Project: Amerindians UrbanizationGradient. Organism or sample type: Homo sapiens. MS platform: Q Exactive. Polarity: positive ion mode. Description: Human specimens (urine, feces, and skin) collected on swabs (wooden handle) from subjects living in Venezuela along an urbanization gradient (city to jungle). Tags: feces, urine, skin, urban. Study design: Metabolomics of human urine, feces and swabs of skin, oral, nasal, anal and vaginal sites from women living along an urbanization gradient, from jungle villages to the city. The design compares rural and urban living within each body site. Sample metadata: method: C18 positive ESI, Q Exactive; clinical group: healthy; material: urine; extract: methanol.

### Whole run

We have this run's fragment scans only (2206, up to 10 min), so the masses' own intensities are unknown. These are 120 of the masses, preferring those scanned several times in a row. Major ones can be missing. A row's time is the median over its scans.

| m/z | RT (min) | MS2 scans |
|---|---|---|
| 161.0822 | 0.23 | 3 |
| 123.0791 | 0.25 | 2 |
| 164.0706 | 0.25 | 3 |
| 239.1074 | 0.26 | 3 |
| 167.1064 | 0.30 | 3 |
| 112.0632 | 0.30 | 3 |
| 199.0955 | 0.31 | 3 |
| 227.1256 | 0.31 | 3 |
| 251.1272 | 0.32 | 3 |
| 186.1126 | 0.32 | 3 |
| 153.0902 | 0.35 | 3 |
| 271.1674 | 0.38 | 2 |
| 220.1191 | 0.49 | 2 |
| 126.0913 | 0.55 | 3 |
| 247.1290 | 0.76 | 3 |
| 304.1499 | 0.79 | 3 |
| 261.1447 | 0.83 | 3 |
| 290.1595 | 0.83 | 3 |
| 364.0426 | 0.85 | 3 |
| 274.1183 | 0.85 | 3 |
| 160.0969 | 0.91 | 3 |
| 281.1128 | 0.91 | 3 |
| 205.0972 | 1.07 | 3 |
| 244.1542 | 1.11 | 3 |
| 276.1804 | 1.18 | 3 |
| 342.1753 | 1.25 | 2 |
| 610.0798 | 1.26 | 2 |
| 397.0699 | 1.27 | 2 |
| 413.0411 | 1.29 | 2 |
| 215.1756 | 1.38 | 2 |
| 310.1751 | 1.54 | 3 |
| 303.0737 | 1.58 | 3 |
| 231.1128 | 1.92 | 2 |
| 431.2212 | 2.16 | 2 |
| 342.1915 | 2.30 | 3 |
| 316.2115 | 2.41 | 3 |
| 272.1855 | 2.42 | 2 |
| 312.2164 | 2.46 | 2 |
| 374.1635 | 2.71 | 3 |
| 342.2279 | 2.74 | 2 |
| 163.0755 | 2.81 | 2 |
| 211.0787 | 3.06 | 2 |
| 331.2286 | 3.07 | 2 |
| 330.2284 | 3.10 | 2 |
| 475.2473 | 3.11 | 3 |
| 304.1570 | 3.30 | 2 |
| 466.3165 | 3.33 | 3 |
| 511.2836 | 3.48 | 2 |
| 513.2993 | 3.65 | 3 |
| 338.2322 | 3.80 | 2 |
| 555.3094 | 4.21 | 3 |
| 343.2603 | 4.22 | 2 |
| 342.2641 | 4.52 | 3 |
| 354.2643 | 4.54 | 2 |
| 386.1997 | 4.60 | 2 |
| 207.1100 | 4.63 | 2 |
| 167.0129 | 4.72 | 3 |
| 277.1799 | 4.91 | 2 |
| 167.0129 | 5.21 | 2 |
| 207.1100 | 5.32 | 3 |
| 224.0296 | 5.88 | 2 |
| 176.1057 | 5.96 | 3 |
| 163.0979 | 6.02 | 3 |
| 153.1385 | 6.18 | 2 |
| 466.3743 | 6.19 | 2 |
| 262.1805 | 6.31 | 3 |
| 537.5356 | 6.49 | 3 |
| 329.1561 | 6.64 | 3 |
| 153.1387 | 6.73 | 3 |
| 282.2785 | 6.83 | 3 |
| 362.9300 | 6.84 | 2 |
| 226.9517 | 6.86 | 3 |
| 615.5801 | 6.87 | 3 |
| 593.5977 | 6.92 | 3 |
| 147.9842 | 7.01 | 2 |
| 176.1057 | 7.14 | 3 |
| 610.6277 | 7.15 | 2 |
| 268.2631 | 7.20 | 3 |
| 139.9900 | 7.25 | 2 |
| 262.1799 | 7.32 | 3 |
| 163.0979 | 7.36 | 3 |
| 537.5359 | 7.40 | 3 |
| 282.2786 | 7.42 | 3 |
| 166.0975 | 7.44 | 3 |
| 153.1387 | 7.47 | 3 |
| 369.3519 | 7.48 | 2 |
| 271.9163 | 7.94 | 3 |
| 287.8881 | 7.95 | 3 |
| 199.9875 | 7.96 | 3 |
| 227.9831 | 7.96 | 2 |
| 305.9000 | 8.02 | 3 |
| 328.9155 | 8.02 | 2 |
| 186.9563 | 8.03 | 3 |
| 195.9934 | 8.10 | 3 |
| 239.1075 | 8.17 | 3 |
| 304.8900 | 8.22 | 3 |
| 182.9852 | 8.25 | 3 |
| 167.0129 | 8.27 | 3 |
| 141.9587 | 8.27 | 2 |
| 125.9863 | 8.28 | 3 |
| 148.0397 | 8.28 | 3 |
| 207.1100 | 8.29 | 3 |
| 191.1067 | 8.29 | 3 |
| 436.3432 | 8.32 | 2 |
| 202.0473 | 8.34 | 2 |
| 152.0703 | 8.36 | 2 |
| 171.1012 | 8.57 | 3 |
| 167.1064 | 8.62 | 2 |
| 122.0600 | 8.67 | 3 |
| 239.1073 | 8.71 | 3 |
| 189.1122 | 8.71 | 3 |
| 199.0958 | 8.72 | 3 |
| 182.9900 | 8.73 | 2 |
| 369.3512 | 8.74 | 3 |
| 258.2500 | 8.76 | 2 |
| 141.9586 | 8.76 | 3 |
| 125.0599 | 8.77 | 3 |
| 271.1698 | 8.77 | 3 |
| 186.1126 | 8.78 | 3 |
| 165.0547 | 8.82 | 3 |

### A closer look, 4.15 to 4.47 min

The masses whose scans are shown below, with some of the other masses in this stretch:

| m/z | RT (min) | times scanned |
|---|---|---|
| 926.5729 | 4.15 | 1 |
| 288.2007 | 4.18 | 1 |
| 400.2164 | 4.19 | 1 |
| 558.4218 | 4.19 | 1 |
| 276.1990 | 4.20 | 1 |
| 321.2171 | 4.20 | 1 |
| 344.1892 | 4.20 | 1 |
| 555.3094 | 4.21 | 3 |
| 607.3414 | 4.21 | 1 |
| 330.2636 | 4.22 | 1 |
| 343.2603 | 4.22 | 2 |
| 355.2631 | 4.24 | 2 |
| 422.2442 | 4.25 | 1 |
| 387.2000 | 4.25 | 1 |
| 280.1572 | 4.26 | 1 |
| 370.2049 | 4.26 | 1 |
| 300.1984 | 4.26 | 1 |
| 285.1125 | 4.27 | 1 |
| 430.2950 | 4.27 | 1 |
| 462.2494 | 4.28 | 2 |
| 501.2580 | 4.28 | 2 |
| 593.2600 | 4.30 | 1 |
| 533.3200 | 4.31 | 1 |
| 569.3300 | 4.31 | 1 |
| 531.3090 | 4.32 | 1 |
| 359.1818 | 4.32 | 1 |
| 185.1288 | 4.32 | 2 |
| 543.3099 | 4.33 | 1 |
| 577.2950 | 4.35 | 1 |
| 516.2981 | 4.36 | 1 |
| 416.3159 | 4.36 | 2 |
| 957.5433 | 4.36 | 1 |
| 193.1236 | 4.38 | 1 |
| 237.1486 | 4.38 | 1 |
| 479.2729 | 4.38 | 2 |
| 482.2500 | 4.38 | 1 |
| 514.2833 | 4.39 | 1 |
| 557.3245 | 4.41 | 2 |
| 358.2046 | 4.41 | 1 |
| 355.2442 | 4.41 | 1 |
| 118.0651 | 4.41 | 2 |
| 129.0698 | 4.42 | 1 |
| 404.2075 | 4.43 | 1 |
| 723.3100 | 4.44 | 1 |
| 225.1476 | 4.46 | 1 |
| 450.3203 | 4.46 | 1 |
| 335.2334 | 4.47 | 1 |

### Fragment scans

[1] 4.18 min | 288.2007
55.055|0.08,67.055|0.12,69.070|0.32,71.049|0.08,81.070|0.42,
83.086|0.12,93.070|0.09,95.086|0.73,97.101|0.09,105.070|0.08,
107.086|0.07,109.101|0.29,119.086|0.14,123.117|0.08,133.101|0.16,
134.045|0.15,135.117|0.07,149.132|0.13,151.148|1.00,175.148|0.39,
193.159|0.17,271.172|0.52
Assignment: Tentative composition C15H30NO2S+. Confidence 0.79.
Peak formulas, by exact mass:
  m/z 55.055 C4H7+
  m/z 67.055 C5H7+
  m/z 69.070 C5H9+
  m/z 71.049 C4H7O+
  m/z 81.070 C6H9+
  m/z 83.086 C6H11+
  m/z 93.070 C7H9+
  m/z 95.086 C7H11+ (C8H19NO2S lost)
  m/z 97.101 C7H13+ (C8H17NO2S lost)
  m/z 105.070 C8H9+
  m/z 107.086 C8H11+
  m/z 109.101 C8H13+ (C7H17NO2S lost)
  m/z 119.086 C9H11+
  m/z 123.117 C9H15+ (C6H15NO2S lost)
  m/z 133.101 C10H13+
  m/z 135.117 C10H15+
  m/z 149.132 C11H17+
  m/z 151.148 C11H19+ (C4H11NO2S lost)
  m/z 175.148 C13H19+
  m/z 193.159 C13H21O+
  m/z 271.172 C15H27O2S+ (NH3 lost)

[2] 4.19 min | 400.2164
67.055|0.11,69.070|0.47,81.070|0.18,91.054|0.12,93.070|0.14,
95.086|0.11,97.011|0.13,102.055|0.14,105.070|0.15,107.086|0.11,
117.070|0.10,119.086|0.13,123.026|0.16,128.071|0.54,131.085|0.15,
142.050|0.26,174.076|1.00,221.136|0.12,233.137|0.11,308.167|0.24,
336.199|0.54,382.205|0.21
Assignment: Precursor loses H2O to 382.205. Low-mass fragments fit 142.050 C6H8NO3+, 131.085 C10H11+, 119.086 C9H11+, 117.070 C9H9+, 107.086 C8H11+, 105.070 C8H9+, 102.055 C4H8NO2+, 95.086 C7H11+, 93.070 C7H9+, 91.054 C7H7+, 81.070 C6H9+, 69.070 C5H9+, 67.055 C5H7+. Formula candidates: C20H34NO5S+ 0.48.

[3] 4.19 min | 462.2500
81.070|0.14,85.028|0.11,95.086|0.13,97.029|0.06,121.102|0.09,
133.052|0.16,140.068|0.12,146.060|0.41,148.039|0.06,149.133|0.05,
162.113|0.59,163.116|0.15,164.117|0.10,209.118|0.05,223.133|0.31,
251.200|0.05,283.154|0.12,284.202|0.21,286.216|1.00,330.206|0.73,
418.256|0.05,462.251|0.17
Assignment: Precursor loses C5H8O4 to 330.206. Low-mass fragments fit 121.102 C9H13+, 97.029 C5H5O2+, 95.086 C7H11+, 85.028 C4H5O2+, 81.070 C6H9+. Formula candidates: C25H36NO7+ 0.32.

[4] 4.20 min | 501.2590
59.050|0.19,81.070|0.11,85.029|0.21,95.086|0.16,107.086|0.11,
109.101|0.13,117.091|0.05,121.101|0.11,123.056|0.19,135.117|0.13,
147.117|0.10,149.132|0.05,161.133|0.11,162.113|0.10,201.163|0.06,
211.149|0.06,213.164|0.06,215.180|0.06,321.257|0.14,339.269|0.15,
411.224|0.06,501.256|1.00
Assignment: Tentative composition C25H38N2NaO7+. This ion alone may not settle the call. Confidence 0.71.
Peak formulas, by exact mass:
  m/z 59.050 C3H7O+
  m/z 81.070 C6H9+
  m/z 85.029 C4H5O2+
  m/z 95.086 C7H11+
  m/z 107.086 C8H11+
  m/z 109.101 C8H13+
  m/z 117.091 C6H13O2+
  m/z 121.101 C9H13+
  m/z 123.056 C6H7N2O+
  m/z 135.117 C10H15+
  m/z 147.117 C11H15+
  m/z 149.132 C11H17+
  m/z 161.133 C12H17+
  m/z 162.113 C7H16NO3+
  m/z 201.163 C15H21+
  m/z 211.149 C16H19+
  m/z 213.164 C16H21+
  m/z 215.180 C16H23+
  m/z 339.269 C24H35O+ (CH3N2NaO6 lost)
  m/z 411.224 C22H32N2NaO4+ (C3H6O3 lost)
  m/z 501.256 C25H38N2NaO7+ (precursor)

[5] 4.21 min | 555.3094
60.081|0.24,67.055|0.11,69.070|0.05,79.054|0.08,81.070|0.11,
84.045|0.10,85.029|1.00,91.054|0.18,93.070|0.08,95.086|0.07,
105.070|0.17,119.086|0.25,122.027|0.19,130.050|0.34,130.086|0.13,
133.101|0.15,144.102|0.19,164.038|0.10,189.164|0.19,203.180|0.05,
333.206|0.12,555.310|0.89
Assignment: Low-mass fragments fit 133.101 C10H13+, 130.050 C5H8NO3+, 119.086 C9H11+, 105.070 C8H9+, 95.086 C7H11+, 93.070 C7H9+, 91.054 C7H7+, 85.029 C4H5O2+, 84.045 C4H6NO+, 81.070 C6H9+, 79.054 C6H7+, 69.070 C5H9+, 67.055 C5H7+, 60.081 C3H10N+. Commonly read as 91.054 (benzyl or tropylium), 85.029 (the acylcarnitine marker), though other structures fit. Formula candidates: C28H47N2O7S+ 0.20.

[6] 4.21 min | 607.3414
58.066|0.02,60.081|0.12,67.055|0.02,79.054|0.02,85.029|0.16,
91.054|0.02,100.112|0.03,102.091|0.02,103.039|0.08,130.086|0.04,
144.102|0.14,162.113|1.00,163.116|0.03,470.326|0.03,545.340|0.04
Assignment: Low-mass fragments fit 162.113 C7H16NO3+, 103.039 C4H7O3+, 85.029 C4H5O2+, 60.081 C3H10N+. Commonly read as 85.029 (the acylcarnitine marker), though other structures fit. Formula candidates: C32H51N2O7S+ 0.13.

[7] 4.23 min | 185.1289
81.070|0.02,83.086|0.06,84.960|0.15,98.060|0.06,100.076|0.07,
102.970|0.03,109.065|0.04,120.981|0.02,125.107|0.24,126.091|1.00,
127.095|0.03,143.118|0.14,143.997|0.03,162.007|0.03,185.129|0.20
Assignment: C9H17N2O2+; most likely C9H16N2O2 as [M+H]+. No structure assigned. Confidence 0.87.
Peak formulas, by exact mass:
  m/z 83.086 C6H11+ (C3H6N2O2 lost)
  m/z 98.060 C5H8NO+ (C4H9NO lost)
  m/z 100.076 C5H10NO+ (C4H7NO lost)
  m/z 109.065 C7H9O+ (C2H8N2O lost)
  m/z 125.107 C7H13N2+ (C2H4O2 lost)
  m/z 126.091 C7H12NO+ (C2H5NO lost)
  m/z 143.118 C7H15N2O+ (C2H2O lost)
  m/z 185.129 C9H17N2O2+ (precursor)
Possible structures for C9H16N2O2 [M+H]+ (probability):
  N-[3-(2-oxopyrrolidin-1-yl)propyl]acetamide, CC(=O)NCCCN1CCCC1=O (51%)
  none of these (49%)

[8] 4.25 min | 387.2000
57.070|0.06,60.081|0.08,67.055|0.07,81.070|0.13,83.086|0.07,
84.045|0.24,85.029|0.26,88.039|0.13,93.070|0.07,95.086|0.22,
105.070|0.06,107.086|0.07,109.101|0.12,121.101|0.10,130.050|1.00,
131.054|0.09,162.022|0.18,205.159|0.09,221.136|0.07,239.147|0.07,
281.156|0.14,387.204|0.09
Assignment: Tentative composition C19H31O8+. The call may need more than this one scan. Some main peaks are unassigned, so the spectrum may be mixed.

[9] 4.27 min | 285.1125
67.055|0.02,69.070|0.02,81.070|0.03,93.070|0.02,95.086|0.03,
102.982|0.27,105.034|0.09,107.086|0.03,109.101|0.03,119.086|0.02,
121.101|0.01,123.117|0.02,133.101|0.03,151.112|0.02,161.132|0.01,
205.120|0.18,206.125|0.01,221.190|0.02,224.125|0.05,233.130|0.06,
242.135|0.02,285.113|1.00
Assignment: C12H22NaO4S+; most likely C12H22O4S as [M+Na]+. No structure assigned. This ion alone may not settle the call. Confidence 0.88.
Peak formulas, by exact mass:
  m/z 67.055 C5H7+
  m/z 69.070 C5H9+
  m/z 81.070 C6H9+
  m/z 93.070 C7H9+
  m/z 95.086 C7H11+ (C5H11NaO4S lost)
  m/z 102.982 CH4NaO2S+ (C11H18O2 lost)
  m/z 105.034 C7H5O+
  m/z 107.086 C8H11+
  m/z 109.101 C8H13+ (C4H9NaO4S lost)
  m/z 119.086 C9H11+
  m/z 121.101 C9H13+
  m/z 123.117 C9H15+ (C3H7NaO4S lost)
  m/z 133.101 C10H13+
  m/z 151.112 C10H15O+
  m/z 205.120 C11H18NaO2+ (CH4O2S lost)
  m/z 285.113 C12H22NaO4S+ (precursor)

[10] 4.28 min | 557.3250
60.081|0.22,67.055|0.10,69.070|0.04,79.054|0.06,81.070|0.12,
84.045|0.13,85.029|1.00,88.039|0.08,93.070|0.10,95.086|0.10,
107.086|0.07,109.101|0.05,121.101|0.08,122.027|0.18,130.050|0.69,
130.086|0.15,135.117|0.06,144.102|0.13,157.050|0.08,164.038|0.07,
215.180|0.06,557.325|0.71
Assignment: Low-mass fragments fit 135.117 C10H15+, 130.050 C5H8NO3+, 121.101 C9H13+, 109.101 C8H13+, 107.086 C8H11+, 95.086 C7H11+, 93.070 C7H9+, 88.039 C3H6NO2+, 85.029 C4H5O2+, 84.045 C4H6NO+, 81.070 C6H9+, 79.054 C6H7+, 67.055 C5H7+, 60.081 C3H10N+. Commonly read as 85.029 (the acylcarnitine marker), though other structures fit. Formula candidates: C28H49N2O7S+ 0.11.

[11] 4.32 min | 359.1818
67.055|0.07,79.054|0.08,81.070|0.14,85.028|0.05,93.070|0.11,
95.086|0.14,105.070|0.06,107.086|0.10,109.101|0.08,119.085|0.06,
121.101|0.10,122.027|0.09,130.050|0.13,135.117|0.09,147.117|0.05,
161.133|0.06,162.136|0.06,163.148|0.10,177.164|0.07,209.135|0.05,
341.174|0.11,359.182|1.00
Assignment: C19H28NaO5+; most likely C19H28O5 as [M+Na]+. No structure assigned. A better scan would help confirm this. Confidence 0.86.
Peak formulas, by exact mass:
  m/z 67.055 C5H7+
  m/z 79.054 C6H7+
  m/z 81.070 C6H9+
  m/z 85.028 C4H5O2+
  m/z 93.070 C7H9+
  m/z 95.086 C7H11+
  m/z 105.070 C8H9+
  m/z 107.086 C8H11+
  m/z 109.101 C8H13+
  m/z 119.085 C9H11+
  m/z 121.101 C9H13+
  m/z 135.117 C10H15+
  m/z 147.117 C11H15+
  m/z 161.133 C12H17+ (C7H11NaO5 lost)
  m/z 163.148 C12H19+ (C7H9NaO5 lost)
  m/z 177.164 C13H21+ (C6H7NaO5 lost)
  m/z 341.174 C19H26NaO4+ (H2O lost)
  m/z 359.182 C19H28NaO5+ (precursor)

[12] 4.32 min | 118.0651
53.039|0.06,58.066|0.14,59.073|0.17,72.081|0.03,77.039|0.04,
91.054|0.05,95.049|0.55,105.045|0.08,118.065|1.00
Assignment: Tentative composition C8H8N+.

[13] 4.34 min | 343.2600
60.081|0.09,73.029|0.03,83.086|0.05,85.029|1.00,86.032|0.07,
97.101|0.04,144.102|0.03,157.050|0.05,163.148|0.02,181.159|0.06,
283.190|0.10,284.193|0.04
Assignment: Low-mass fragments fit 85.029 C4H5O2+, 60.081 C3H10N+. Commonly read as 85.029 (the acylcarnitine marker), though other structures fit. Formula candidates: C18H35N2O4+ 0.17.

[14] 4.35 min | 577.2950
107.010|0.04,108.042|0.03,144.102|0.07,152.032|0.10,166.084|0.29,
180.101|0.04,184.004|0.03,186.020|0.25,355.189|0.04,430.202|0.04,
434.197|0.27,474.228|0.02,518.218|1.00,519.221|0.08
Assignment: Tentative composition C28H46N2NaO7S+. Confidence 0.57.
Peak formulas, by exact mass:
  m/z 107.010 C4H4NaO2+
  m/z 144.102 C7H14NO2+
  m/z 152.032 C5H7NNaO3+
  m/z 166.084 C7H13NNaO2+
  m/z 434.197 C21H33NNaO5S+ (C7H13NO2 lost)
  m/z 518.218 C25H37NNaO7S+ (C3H9N lost)

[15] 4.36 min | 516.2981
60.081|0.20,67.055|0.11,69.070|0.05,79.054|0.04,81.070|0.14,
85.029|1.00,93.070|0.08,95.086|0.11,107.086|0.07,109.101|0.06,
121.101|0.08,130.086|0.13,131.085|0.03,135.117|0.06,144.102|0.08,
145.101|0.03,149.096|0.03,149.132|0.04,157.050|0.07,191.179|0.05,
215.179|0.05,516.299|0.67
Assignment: Formula candidates: C26H46NO7S+ 0.62; C29H42NO7+ 0.10. Top candidate: [M+H]+ of C26H45NO7S. Under C26H46NO7S+: fragments: 215.179 C16H23+, 191.179 C14H23+, 157.050 C7H9O4+, 144.102 C7H14NO2+, 135.117 C10H15+, 130.086 C6H12NO2+, 121.101 C9H13+, 109.101 C8H13+, 107.086 C8H11+, 95.086 C7H11+, 93.070 C7H9+, 85.029 C4H5O2+, 81.070 C6H9+, 69.070 C5H9+, 67.055 C5H7+, 60.081 C3H10N+.

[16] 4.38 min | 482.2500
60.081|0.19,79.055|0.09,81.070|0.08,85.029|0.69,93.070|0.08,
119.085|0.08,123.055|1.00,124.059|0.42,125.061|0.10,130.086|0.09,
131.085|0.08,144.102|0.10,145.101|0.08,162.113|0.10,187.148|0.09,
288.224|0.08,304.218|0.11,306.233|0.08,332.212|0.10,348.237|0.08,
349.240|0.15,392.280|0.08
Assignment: Low-mass fragments fit 145.101 C11H13+, 144.102 C7H14NO2+, 131.085 C10H11+, 119.085 C9H11+, 93.070 C7H9+, 85.029 C4H5O2+, 81.070 C6H9+, 79.055 C6H7+, 60.081 C3H10N+. Commonly read as 85.029 (the acylcarnitine marker), though other structures fit.

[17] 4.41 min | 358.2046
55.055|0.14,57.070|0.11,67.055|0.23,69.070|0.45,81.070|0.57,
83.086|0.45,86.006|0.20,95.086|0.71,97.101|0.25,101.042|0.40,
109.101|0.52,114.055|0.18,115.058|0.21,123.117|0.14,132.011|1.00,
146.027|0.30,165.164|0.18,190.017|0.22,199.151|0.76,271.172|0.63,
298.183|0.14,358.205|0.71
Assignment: Tentative composition C18H32NO4S+. Confidence 0.83.
Peak formulas, by exact mass:
  m/z 55.055 C4H7+
  m/z 57.070 C4H9+
  m/z 67.055 C5H7+
  m/z 69.070 C5H9+
  m/z 81.070 C6H9+
  m/z 83.086 C6H11+
  m/z 86.006 C3H4NS+
  m/z 95.086 C7H11+
  m/z 97.101 C7H13+
  m/z 101.042 C5H9S+
  m/z 109.101 C8H13+
  m/z 114.055 C5H8NO2+
  m/z 115.058 C6H11S+
  m/z 123.117 C9H15+
  m/z 132.011 C4H6NO2S+
  m/z 146.027 C5H8NO2S+
  m/z 165.164 C12H21+ (C6H11NO4S lost)
  m/z 190.017 C6H8NO4S+ (C12H24 lost)
  m/z 199.151 C12H23S+ (C6H9NO4 lost)
  m/z 271.172 C15H27O2S+ (C3H5NO2 lost)
  m/z 298.183 C16H28NO2S+ (C2H4O2 lost)
  m/z 358.205 C18H32NO4S+ (precursor)

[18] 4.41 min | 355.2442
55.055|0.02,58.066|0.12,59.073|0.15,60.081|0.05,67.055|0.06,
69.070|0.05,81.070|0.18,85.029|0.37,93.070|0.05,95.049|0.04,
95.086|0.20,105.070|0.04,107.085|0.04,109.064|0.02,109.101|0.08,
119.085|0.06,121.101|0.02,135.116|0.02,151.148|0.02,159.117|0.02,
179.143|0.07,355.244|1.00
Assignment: Low-mass fragments fit 159.117 C12H15+, 151.148 C11H19+, 135.116 C10H15+, 121.101 C9H13+, 119.085 C9H11+, 109.101 C8H13+, 107.085 C8H11+, 105.070 C8H9+, 95.086 C7H11+, 93.070 C7H9+, 85.029 C4H5O2+, 81.070 C6H9+, 69.070 C5H9+, 67.055 C5H7+, 60.081 C3H10N+, 58.066 C3H8N+, 55.055 C4H7+. Commonly read as 85.029 (the acylcarnitine marker), though other structures fit.

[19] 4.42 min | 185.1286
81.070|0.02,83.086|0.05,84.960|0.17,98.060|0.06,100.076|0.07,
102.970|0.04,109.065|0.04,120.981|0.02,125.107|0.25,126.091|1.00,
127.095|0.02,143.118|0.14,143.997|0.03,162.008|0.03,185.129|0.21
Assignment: C9H17N2O2+; most likely C9H16N2O2 as [M+H]+. No structure assigned. Confidence 0.87.
Peak formulas, by exact mass:
  m/z 83.086 C6H11+ (C3H6N2O2 lost)
  m/z 98.060 C5H8NO+ (C4H9NO lost)
  m/z 100.076 C5H10NO+ (C4H7NO lost)
  m/z 125.107 C7H13N2+ (C2H4O2 lost)
  m/z 126.091 C7H12NO+ (C2H5NO lost)
  m/z 143.118 C7H15N2O+ (C2H2O lost)
  m/z 185.129 C9H17N2O2+ (precursor)
Possible structures for C9H16N2O2 [M+H]+ (probability):
  N-[3-(2-oxopyrrolidin-1-yl)propyl]acetamide, CC(=O)NCCCN1CCCC1=O (51%)
  none of these (49%)

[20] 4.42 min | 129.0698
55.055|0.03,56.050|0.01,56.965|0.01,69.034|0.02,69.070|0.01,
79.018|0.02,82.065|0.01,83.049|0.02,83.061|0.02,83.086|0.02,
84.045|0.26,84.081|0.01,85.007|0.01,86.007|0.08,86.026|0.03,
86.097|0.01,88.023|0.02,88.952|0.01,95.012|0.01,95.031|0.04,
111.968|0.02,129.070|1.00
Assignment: Tentative composition C10H9+.

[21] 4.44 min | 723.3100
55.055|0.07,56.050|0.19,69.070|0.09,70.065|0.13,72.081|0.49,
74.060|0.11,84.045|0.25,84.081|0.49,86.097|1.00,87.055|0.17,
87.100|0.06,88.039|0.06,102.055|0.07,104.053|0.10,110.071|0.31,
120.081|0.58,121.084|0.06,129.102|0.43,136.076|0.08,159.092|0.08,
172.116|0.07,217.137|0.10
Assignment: Low-mass fragments fit 159.092 C10H11N2+, 136.076 C8H10NO+, 120.081 C8H10N+, 102.055 C4H8NO2+, 88.039 C3H6NO2+, 87.055 C3H7N2O+, 86.097 C5H12N+, 84.081 C5H10N+, 84.045 C4H6NO+, 74.060 C3H8NO+, 72.081 C4H10N+, 70.065 C4H8N+, 69.070 C5H9+, 56.050 C3H6N+, 55.055 C4H7+. Commonly read as 120.081 (phenylalanine immonium), 86.097 (leucine or isoleucine immonium), 84.081 (lysine or pipecolate immonium), though other structures fit. Formula candidates: C35H47N8O5S2+ 0.15.

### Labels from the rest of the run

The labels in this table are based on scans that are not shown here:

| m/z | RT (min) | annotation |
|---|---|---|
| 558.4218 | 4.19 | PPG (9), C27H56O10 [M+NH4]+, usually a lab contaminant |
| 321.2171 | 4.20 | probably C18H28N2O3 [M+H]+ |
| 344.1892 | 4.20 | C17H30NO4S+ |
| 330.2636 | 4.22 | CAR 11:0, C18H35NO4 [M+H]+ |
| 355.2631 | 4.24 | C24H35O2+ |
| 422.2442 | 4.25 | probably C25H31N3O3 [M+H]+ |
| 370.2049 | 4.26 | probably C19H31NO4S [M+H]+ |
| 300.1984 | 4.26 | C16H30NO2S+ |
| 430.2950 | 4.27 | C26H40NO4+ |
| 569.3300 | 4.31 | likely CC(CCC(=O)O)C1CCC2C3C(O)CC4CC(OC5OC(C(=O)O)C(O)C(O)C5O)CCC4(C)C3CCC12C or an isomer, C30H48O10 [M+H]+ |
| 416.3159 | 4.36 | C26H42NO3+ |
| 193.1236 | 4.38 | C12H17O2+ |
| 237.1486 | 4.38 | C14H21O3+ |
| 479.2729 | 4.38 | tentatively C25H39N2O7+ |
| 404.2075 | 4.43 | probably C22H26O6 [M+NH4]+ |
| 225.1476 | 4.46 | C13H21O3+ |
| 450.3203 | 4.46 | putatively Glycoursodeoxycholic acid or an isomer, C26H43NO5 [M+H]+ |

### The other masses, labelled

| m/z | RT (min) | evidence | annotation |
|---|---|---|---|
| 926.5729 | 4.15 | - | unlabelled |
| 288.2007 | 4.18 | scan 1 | tentatively C15H30NO2S+ |
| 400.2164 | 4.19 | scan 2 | unlabelled |
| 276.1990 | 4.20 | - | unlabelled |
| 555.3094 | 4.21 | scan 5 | unlabelled |
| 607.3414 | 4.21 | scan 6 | unlabelled |
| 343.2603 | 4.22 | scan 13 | unlabelled |
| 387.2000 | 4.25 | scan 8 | tentatively C19H31O8+ (the spectrum may be mixed) |
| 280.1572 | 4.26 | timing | probably [M+NH4]+ of the molecule that gives 285.1125 (C12H22O4S) |
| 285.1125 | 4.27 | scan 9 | probably C12H22O4S [M+Na]+ |
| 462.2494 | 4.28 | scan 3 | unlabelled |
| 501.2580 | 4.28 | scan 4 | tentatively C25H38N2NaO7+ |
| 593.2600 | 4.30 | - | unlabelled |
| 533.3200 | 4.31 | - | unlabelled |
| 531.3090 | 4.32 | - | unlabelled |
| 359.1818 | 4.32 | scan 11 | probably C19H28O5 [M+Na]+ |
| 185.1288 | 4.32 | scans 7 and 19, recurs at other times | probably C9H16N2O2 [M+H]+ (perhaps background, or a peak's tail) |
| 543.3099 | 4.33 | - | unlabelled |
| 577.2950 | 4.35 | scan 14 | tentatively C28H46N2NaO7S+ |
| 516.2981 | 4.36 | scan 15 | unlabelled |
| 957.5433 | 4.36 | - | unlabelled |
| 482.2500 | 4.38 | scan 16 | unlabelled |
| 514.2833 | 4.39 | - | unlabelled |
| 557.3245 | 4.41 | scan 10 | unlabelled |
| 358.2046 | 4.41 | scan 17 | tentatively C18H32NO4S+ |
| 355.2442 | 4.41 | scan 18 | unlabelled |
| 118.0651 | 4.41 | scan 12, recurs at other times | tentatively C8H8N+ (perhaps background, or a peak's tail) |
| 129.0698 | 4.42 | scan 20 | tentatively C10H9+ |
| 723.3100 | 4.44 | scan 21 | unlabelled |
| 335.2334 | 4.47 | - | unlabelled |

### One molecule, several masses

- At 4.27 min, 2 masses probably come from one molecule, C12H22O4S: 285.1125 [M+Na]+ and 280.1572 [M+NH4]+.